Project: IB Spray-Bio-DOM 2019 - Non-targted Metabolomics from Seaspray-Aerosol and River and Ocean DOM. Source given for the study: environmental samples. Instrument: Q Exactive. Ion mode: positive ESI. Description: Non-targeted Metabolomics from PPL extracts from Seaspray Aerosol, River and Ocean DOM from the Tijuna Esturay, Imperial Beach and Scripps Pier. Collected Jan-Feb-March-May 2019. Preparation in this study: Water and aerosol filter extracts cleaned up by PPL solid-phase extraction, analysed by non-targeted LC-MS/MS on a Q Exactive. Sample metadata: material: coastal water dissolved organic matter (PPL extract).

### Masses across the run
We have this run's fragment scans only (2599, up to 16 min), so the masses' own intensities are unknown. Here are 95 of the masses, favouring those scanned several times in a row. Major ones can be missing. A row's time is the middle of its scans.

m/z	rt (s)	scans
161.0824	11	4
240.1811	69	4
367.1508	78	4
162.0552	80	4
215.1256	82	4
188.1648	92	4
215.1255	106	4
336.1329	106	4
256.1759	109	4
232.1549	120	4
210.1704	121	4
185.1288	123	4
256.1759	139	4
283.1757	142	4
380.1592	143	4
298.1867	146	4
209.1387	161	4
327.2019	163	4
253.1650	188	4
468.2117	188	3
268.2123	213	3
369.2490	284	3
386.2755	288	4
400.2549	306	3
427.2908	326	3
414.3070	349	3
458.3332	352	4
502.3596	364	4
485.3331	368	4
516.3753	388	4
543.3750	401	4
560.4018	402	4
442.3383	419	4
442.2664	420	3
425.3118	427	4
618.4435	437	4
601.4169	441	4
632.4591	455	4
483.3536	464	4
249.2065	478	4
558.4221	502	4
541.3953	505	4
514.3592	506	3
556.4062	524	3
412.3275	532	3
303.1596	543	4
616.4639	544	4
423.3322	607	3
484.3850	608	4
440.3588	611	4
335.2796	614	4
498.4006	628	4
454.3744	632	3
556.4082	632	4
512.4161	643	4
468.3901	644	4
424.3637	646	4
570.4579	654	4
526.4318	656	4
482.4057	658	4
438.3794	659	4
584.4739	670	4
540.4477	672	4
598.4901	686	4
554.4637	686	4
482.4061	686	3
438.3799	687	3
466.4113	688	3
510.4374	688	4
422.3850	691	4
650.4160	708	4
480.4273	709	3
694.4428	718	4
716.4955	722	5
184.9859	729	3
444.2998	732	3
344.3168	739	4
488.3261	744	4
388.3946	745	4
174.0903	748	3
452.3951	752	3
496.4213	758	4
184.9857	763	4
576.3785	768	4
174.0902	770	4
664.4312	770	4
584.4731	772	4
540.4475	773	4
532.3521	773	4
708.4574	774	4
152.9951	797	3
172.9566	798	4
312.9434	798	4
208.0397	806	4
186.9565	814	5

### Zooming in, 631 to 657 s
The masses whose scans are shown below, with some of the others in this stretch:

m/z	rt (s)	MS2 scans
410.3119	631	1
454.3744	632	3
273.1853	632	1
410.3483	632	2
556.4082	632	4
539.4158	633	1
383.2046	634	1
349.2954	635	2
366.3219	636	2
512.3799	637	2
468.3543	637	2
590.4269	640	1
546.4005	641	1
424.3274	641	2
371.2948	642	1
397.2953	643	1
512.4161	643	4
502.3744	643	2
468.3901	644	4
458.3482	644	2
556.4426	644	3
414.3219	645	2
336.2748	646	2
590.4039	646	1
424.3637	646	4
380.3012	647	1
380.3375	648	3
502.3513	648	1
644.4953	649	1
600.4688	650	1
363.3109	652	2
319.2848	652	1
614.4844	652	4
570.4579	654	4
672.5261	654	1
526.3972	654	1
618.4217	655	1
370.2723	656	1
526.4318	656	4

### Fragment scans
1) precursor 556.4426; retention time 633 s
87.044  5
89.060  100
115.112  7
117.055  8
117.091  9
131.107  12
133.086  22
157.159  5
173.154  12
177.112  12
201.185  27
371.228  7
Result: C28H62NO9+; most likely C28H58O9 as [M+NH4]+. No structure assigned.
Fragment ions:
- 371.228 = C16H35O9+
- 201.185 = C12H25O2+
- 177.112 = C8H17O4+
- 173.154 = C10H21O2+
- 157.159 = C10H21O+
- 131.107 = C7H15O2+
- 117.091 = C6H13O2+
- 117.055 = C5H9O3+
- 115.112 = C7H15O+
- 89.060 = C4H9O2+
- 87.044 = C4H7O2+
Candidates for C28H58O9 [M+NH4]+, with the chance of each:
- Octaethylene glycol monododecyl ether, CCCCCCCCCCCCOCCOCCOCCOCCOCCOCCOCCOCCO 49%
- other 51%

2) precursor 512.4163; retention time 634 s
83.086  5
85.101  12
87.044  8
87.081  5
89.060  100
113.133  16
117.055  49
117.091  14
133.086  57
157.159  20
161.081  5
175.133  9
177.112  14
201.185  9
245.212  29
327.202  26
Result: [M+NH4]+ of C26H54O8; a weak lead is Dodecylheptaglycol, CCCCCCCCCCCCOCCOCCOCCOCCOCCOCCOCCO or something close to it.
Fragment ions:
- 327.202 = C14H31O8+
- 245.212 = C14H29O3+
- 201.185 = C12H25O2+
- 177.112 = C8H17O4+
- 175.133 = C9H19O3+
- 161.081 = C7H13O4+
- 157.159 = C10H21O+
- 117.091 = C6H13O2+
- 117.055 = C5H9O3+
- 113.133 = C8H17+
- 89.060 = C4H9O2+
- 87.081 = C5H11O+
- 87.044 = C4H7O2+
- 85.101 = C6H13+
- 83.086 = C6H11+

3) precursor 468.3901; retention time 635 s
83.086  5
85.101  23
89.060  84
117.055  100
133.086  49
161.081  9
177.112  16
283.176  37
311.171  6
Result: C24H54NO7+; most likely C24H50O7 as [M+NH4]+. No structure assigned.
Fragment ions:
- 283.176 = C12H27O7+
- 161.081 = C7H13O4+
- 117.055 = C5H9O3+
- 85.101 = C6H13+
- 83.086 = C6H11+
Candidates for C24H50O7 [M+NH4]+, with the chance of each:
- Hexaethylene glycol monododecyl ether, CCCCCCCCCCCCOCCOCCOCCOCCOCCOCCO 34%
- CCCCCCCCCCC(C)OCCOCCOCCOCCOCCOCCO (in silico) 5%
- other 61%

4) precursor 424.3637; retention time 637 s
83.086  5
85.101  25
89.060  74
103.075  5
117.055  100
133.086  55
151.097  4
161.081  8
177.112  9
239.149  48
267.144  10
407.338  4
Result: Likely Laureth-5, CCCCCCCCCCCCOCCOCCOCCOCCOCCO or a close isomer (C22H46O6, [M+NH4]+). Class: Organooxygen compounds.
Fragment ions:
- 407.338 = C22H47O6+ loss of NH3
- 239.149 = C10H23O6+
- 161.081 = C7H13O4+
- 151.097 = C6H15O4+
- 117.055 = C5H9O3+
- 103.075 = C5H11O2+
- 85.101 = C6H13+
- 83.086 = C6H11+
Candidates for C22H46O6 [M+NH4]+, with the chance of each:
- Laureth-5, CCCCCCCCCCCCOCCOCCOCCOCCOCCO 48%
- CCCCCCCC(C)CCCOCCOCCOCCOCCOCCO 4%
- CCCCCCC(C)CCCCOCCOCCOCCOCCOCCO 3%
- other 45%

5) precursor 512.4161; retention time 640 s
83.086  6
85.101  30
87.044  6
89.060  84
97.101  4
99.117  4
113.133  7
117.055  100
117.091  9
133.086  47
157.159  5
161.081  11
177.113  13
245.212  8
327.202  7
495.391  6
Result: [M+NH4]+ of C26H54O8; a weak lead is Dodecylheptaglycol, CCCCCCCCCCCCOCCOCCOCCOCCOCCOCCOCCO or something close to it.
Fragment ions:
- 495.391 = C26H55O8+ loss of NH3
- 327.202 = C14H31O8+
- 245.212 = C14H29O3+
- 177.113 = C8H17O4+
- 161.081 = C7H13O4+
- 157.159 = C10H21O+
- 117.091 = C6H13O2+
- 117.055 = C5H9O3+
- 113.133 = C8H17+
- 99.117 = C7H15+
- 97.101 = C7H13+
- 89.060 = C4H9O2+
- 87.044 = C4H7O2+
- 85.101 = C6H13+
- 83.086 = C6H11+

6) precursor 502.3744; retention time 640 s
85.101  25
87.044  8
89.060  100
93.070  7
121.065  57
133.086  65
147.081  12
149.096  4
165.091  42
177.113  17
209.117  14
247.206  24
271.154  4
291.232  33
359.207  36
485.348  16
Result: C27H52NO7+; most likely C27H48O7 as [M+NH4]+. No structure assigned.
Fragment ions:
- 485.348 = C27H49O7+ loss of NH3
- 359.207 = C18H31O7+
- 271.154 = C14H23O5+
- 247.206 = C17H27O+
- 209.117 = C12H17O3+
- 165.091 = C10H13O2+
- 149.096 = C10H13O+
- 147.081 = C10H11O+
- 121.065 = C8H9O+
- 93.070 = C7H9+
- 87.044 = C4H7O2+
- 85.101 = C6H13+
Candidates for C27H48O7 [M+NH4]+, with the chance of each:
- CCCCCCC(C)(C)c1ccc(OCCOCCOCCOCCOCCOCCO)cc1 21%
- CCCCCCCCCc1ccc(OCCOCCOCCOCCOCCOCCO)cc1 14%
- other 65%

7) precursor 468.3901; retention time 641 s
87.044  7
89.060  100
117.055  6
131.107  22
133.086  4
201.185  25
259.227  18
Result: C24H54NO7+; most likely C24H50O7 as [M+NH4]+. No structure assigned. A better scan would help confirm this.
Fragment ions:
- 201.185 = C12H25O2+
- 131.107 = C7H15O2+
- 117.055 = C5H9O3+
- 87.044 = C4H7O2+
Candidates for C24H50O7 [M+NH4]+, with the chance of each:
- CCCCCCCCOCC(C)OCC(C)OCC(C)OCC(C)OCCOCCO (in silico) 10%
- Hexaethylene glycol monododecyl ether, CCCCCCCCCCCCOCCOCCOCCOCCOCCOCCO 3%
- other 87%

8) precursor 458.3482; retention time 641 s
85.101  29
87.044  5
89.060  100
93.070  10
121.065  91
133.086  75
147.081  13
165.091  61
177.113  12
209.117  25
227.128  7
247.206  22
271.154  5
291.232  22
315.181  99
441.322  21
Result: C25H48NO6+; most likely C25H44O6 as [M+NH4]+. No structure assigned.
Fragment ions:
- 441.322 = C25H45O6+ loss of NH3
- 315.181 = C16H27O6+
- 271.154 = C14H23O5+
- 247.206 = C17H27O+
- 227.128 = C12H19O4+
- 209.117 = C12H17O3+
- 165.091 = C10H13O2+
- 147.081 = C10H11O+
- 121.065 = C8H9O+
- 93.070 = C7H9+
- 87.044 = C4H7O2+
- 85.101 = C6H13+
Candidates for C25H44O6 [M+NH4]+, with the chance of each:
- CCCCCCC(C)(C)c1ccc(OCCOCCOCCOCCOCCO)cc1 28%
- CCCCCCCCCc1ccc(OCCOCCOCCOCCOCCO)cc1 14%
- other 58%

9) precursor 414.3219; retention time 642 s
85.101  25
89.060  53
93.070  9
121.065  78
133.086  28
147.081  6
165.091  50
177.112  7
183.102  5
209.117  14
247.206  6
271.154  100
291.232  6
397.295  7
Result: C23H44NO5+; most likely C23H40O5 as [M+NH4]+. No structure assigned.
Fragment ions:
- 397.295 = C23H41O5+ loss of NH3
- 271.154 = C14H23O5+
- 209.117 = C12H17O3+
- 183.102 = C10H15O3+
- 165.091 = C10H13O2+
- 147.081 = C10H11O+
- 121.065 = C8H9O+
- 93.070 = C7H9+
- 85.101 = C6H13+

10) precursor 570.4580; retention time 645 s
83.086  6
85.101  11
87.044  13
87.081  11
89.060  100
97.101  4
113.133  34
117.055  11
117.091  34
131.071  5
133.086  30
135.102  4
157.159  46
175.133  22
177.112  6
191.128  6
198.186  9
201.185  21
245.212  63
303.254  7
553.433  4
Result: [M+NH4]+ of C29H60O9; a weak lead is CCCCCCCCCCCCOCC(C)OCCOCCOCCOCCOCCOCCOCCO or something close to it.
Fragment ions:
- 553.433 = C29H61O9+ loss of NH3
- 303.254 = C17H35O4+
- 245.212 = C14H29O3+
- 201.185 = C12H25O2+
- 198.186 = C12H24NO+
- 191.128 = C9H19O4+
- 177.112 = C8H17O4+
- 175.133 = C9H19O3+
- 157.159 = C10H21O+
- 135.102 = C6H15O3+
- 131.071 = C6H11O3+
- 117.091 = C6H13O2+
- 117.055 = C5H9O3+
- 113.133 = C8H17+
- 97.101 = C7H13+
- 89.060 = C4H9O2+
- 87.081 = C5H11O+
- 87.044 = C4H7O2+
- 85.101 = C6H13+
- 83.086 = C6H11+

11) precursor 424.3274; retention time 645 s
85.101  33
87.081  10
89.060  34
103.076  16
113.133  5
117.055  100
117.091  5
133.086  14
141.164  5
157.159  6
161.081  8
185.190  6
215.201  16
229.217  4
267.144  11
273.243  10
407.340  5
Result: Likely CCCCCCCCCCOCCOCCOCCOCCOCC(=O)OC or a close isomer (C21H42O7, [M+NH4]+). Class: Carboxylic acids and derivatives.
Fragment ions:
- 273.243 = C16H33O3+
- 267.144 = C11H23O7+
- 229.217 = C14H29O2+
- 215.201 = C13H27O2+
- 185.190 = C12H25O+
- 161.081 = C7H13O4+
- 157.159 = C10H21O+
- 141.164 = C10H21+
- 117.091 = C6H13O2+
- 117.055 = C5H9O3+
- 113.133 = C8H17+
- 103.076 = C5H11O2+
- 89.060 = C4H9O2+
- 87.081 = C5H11O+
- 85.101 = C6H13+

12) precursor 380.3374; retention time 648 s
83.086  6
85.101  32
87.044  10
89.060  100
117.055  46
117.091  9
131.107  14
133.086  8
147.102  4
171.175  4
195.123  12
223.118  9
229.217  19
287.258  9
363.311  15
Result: Likely 3,6,9,12-Tetraoxatetracosan-1-ol, CCCCCCCCCCCCOCCOCCOCCOCCO or a close isomer (C20H42O5, [M+NH4]+). Class: Organooxygen compounds.
Fragment ions:
- 363.311 = C20H43O5+ loss of NH3
- 287.258 = C17H35O3+
- 195.123 = C8H19O5+
- 171.175 = C11H23O+
- 147.102 = C7H15O3+
- 131.107 = C7H15O2+
- 117.091 = C6H13O2+
- 117.055 = C5H9O3+
- 87.044 = C4H7O2+
- 85.101 = C6H13+
- 83.086 = C6H11+
Candidates for C20H42O5 [M+NH4]+, with the chance of each:
- 3,6,9,12-Tetraoxatetracosan-1-ol, CCCCCCCCCCCCOCCOCCOCCOCCO 32%
- CCCCCCCCCCOCCOCCOCC(C)OCC(C)O (in silico) 7%
- other 61%

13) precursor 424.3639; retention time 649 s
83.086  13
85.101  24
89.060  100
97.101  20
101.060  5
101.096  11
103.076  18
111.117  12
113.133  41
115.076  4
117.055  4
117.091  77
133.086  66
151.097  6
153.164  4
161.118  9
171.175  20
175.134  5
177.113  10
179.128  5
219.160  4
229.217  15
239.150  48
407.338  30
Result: Likely Laureth-5, CCCCCCCCCCCCOCCOCCOCCOCCOCCO or a close isomer (C22H46O6, [M+NH4]+).
Fragment ions:
- 407.338 = C22H47O6+ loss of NH3
- 239.150 = C10H23O6+
- 229.217 = C14H29O2+
- 219.160 = C11H23O4+
- 179.128 = C8H19O4+
- 175.134 = C9H19O3+
- 171.175 = C11H23O+
- 161.118 = C8H17O3+
- 153.164 = C11H21+
- 151.097 = C6H15O4+
- 117.091 = C6H13O2+
- 117.055 = C5H9O3+
- 115.076 = C6H11O2+
- 113.133 = C8H17+
- 111.117 = C8H15+
- 103.076 = C5H11O2+
- 101.096 = C6H13O+
- 101.060 = C5H9O2+
- 97.101 = C7H13+
- 85.101 = C6H13+
- 83.086 = C6H11+
Candidates for C22H46O6 [M+NH4]+, with the chance of each:
- Laureth-5, CCCCCCCCCCCCOCCOCCOCCOCCOCCO 25%
- other 75%

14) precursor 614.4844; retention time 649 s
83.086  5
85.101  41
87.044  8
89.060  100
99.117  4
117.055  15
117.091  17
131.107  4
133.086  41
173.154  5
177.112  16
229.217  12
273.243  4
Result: C31H68NO10+; most likely C31H64O10 as [M+NH4]+. No structure assigned.
Fragment ions:
- 273.243 = C16H33O3+
- 229.217 = C14H29O2+
- 177.112 = C8H17O4+
- 173.154 = C10H21O2+
- 131.107 = C7H15O2+
- 117.091 = C6H13O2+
- 117.055 = C5H9O3+
- 99.117 = C7H15+
- 89.060 = C4H9O2+
- 87.044 = C4H7O2+
- 85.101 = C6H13+
- 83.086 = C6H11+
Candidates for C31H64O10 [M+NH4]+, with the chance of each:
- CCCCCCCCCCOCCOCCOCCOCCOCCOCCOCCOCCOCCOC(C)C 18%
- other 82%

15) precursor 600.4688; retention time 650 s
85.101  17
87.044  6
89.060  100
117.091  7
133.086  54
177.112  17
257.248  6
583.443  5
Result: [M+NH4]+ of C30H62O10; a weak lead is CCCCCCCCCCOCC(C)OCC(C)OCCOCCOCCOCCOCCOCCOCCO or something close to it. Class: Organooxygen compounds.
Fragment ions:
- 583.443 = C30H63O10+ loss of NH3
- 257.248 = C16H33O2+
- 177.112 = C8H17O4+
- 117.091 = C6H13O2+
- 89.060 = C4H9O2+
- 87.044 = C4H7O2+
- 85.101 = C6H13+

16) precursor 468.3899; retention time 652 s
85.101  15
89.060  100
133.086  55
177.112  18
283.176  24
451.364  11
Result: C24H54NO7+; most likely C24H50O7 as [M+NH4]+. No structure assigned. Class: Organooxygen compounds.
Fragment ions:
- 451.364 = C24H51O7+ loss of NH3
- 283.176 = C12H27O7+
- 85.101 = C6H13+
Candidates for C24H50O7 [M+NH4]+, with the chance of each:
- Hexaethylene glycol monododecyl ether, CCCCCCCCCCCCOCCOCCOCCOCCOCCOCCO 38%
- CCCCCCCCCCC(C)OCCOCCOCCOCCOCCOCCO (in silico) 5%
- other 57%

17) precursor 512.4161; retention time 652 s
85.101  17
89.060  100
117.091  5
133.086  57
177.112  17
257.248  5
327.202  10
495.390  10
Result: Likely Dodecylheptaglycol, CCCCCCCCCCCCOCCOCCOCCOCCOCCOCCOCCO or a close isomer (C26H54O8, [M+NH4]+). Class: Organooxygen compounds.
Fragment ions:
- 495.390 = C26H55O8+ loss of NH3
- 327.202 = C14H31O8+
- 257.248 = C16H33O2+
- 177.112 = C8H17O4+
- 117.091 = C6H13O2+
- 89.060 = C4H9O2+
- 85.101 = C6H13+

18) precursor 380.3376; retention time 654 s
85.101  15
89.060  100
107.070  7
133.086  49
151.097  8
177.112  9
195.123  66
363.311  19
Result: Likely 3,6,9,12-Tetraoxatetracosan-1-ol, CCCCCCCCCCCCOCCOCCOCCOCCO or a close isomer (C20H42O5, [M+NH4]+).
Fragment ions:
- 363.311 = C20H43O5+ loss of NH3
- 195.123 = C8H19O5+
- 151.097 = C6H15O4+
- 107.070 = C4H11O3+
- 85.101 = C6H13+

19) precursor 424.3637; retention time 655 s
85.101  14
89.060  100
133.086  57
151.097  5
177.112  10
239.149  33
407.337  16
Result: Likely Laureth-5, CCCCCCCCCCCCOCCOCCOCCOCCOCCO or a close isomer (C22H46O6, [M+NH4]+).
Fragment ions:
- 407.337 = C22H47O6+ loss of NH3
- 239.149 = C10H23O6+
- 151.097 = C6H15O4+
- 85.101 = C6H13+

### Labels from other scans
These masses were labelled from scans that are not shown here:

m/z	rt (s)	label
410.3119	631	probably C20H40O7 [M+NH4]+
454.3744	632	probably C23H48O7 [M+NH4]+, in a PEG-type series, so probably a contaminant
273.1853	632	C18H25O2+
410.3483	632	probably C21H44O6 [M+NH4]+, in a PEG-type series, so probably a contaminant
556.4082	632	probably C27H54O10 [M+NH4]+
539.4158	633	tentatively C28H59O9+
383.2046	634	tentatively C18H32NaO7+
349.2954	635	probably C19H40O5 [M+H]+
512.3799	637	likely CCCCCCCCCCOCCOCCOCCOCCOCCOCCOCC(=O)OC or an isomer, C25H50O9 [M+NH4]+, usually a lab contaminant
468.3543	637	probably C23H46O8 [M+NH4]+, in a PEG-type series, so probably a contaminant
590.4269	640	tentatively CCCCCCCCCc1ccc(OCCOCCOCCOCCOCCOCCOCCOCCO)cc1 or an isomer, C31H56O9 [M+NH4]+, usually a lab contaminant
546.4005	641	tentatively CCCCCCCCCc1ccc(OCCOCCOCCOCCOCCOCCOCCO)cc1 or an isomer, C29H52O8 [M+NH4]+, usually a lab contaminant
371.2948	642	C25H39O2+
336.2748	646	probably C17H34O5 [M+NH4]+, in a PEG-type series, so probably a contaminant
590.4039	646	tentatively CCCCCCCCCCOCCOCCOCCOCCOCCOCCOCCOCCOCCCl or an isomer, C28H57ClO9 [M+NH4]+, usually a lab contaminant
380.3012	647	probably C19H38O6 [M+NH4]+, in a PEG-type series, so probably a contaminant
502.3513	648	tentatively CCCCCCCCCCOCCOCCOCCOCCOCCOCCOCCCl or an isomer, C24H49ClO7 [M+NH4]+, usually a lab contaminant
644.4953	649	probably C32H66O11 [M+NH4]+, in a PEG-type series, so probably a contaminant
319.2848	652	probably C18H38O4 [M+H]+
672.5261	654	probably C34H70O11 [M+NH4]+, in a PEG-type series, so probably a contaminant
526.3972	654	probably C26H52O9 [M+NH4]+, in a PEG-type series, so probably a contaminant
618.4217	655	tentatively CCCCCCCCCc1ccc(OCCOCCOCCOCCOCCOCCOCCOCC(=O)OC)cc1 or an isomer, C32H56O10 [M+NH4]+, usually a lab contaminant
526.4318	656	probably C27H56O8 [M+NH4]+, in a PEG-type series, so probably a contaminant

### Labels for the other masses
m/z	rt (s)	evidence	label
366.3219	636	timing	probably [M+NH4]+ of the molecule that gives 349.2954 (C19H40O5)
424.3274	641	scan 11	likely CCCCCCCCCCOCCOCCOCCOCCOCC(=O)OC or an isomer, C21H42O7 [M+NH4]+, usually a lab contaminant
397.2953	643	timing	probably [M+H]+ of the molecule that gives 414.3219 (C23H40O5), in a PEG-type series, so probably a contaminant
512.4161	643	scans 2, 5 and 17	likely Dodecylheptaglycol or an isomer, C26H54O8 [M+NH4]+, usually a lab contaminant
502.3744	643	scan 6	probably C27H48O7 [M+NH4]+, in a PEG-type series, so probably a contaminant
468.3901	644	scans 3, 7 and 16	probably C24H50O7 [M+NH4]+, in a PEG-type series, so probably a contaminant
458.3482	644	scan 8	probably C25H44O6 [M+NH4]+, in a PEG-type series, so probably a contaminant
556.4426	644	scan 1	probably C28H58O9 [M+NH4]+, in a PEG-type series, so probably a contaminant
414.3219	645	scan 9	probably C23H40O5 [M+NH4]+, in a PEG-type series, so probably a contaminant
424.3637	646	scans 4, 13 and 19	likely Laureth-5 or an isomer, C22H46O6 [M+NH4]+, usually a lab contaminant
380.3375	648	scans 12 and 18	likely 3,6,9,12-Tetraoxatetracosan-1-ol or an isomer, C20H42O5 [M+NH4]+, usually a lab contaminant
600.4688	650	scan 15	tentatively CCCCCCCCCCOCC(C)OCC(C)OCCOCCOCCOCCOCCOCCOCCO or an isomer, C30H62O10 [M+NH4]+, usually a lab contaminant
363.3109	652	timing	probably [M+H]+ of the molecule that gives 380.3375 (likely 3,6,9,12-Tetraoxatetracosan-1-ol or an isomer), usually a lab contaminant
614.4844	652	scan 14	probably C31H64O10 [M+NH4]+
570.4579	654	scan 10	tentatively CCCCCCCCCCCCOCC(C)OCCOCCOCCOCCOCCOCCOCCO or an isomer, C29H60O9 [M+NH4]+, usually a lab contaminant
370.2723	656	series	probably an ethoxylated polymer, in a series 44.026 Da apart in neutral mass

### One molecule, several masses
- At 635 s, 2 masses probably come from one molecule, C19H40O5: 349.2954 [M+H]+ and 366.3219 [M+NH4]+.
- At 645 s, 2 masses probably come from one molecule, C23H40O5, in a PEG-type series, so probably a contaminant: 414.3219 [M+NH4]+ and 397.2953 [M+H]+.
- At 648 s, 2 masses probably come from one molecule, likely 3,6,9,12-Tetraoxatetracosan-1-ol or an isomer (C20H42O5), usually a lab contaminant: 380.3375 [M+NH4]+ and 363.3109 [M+H]+.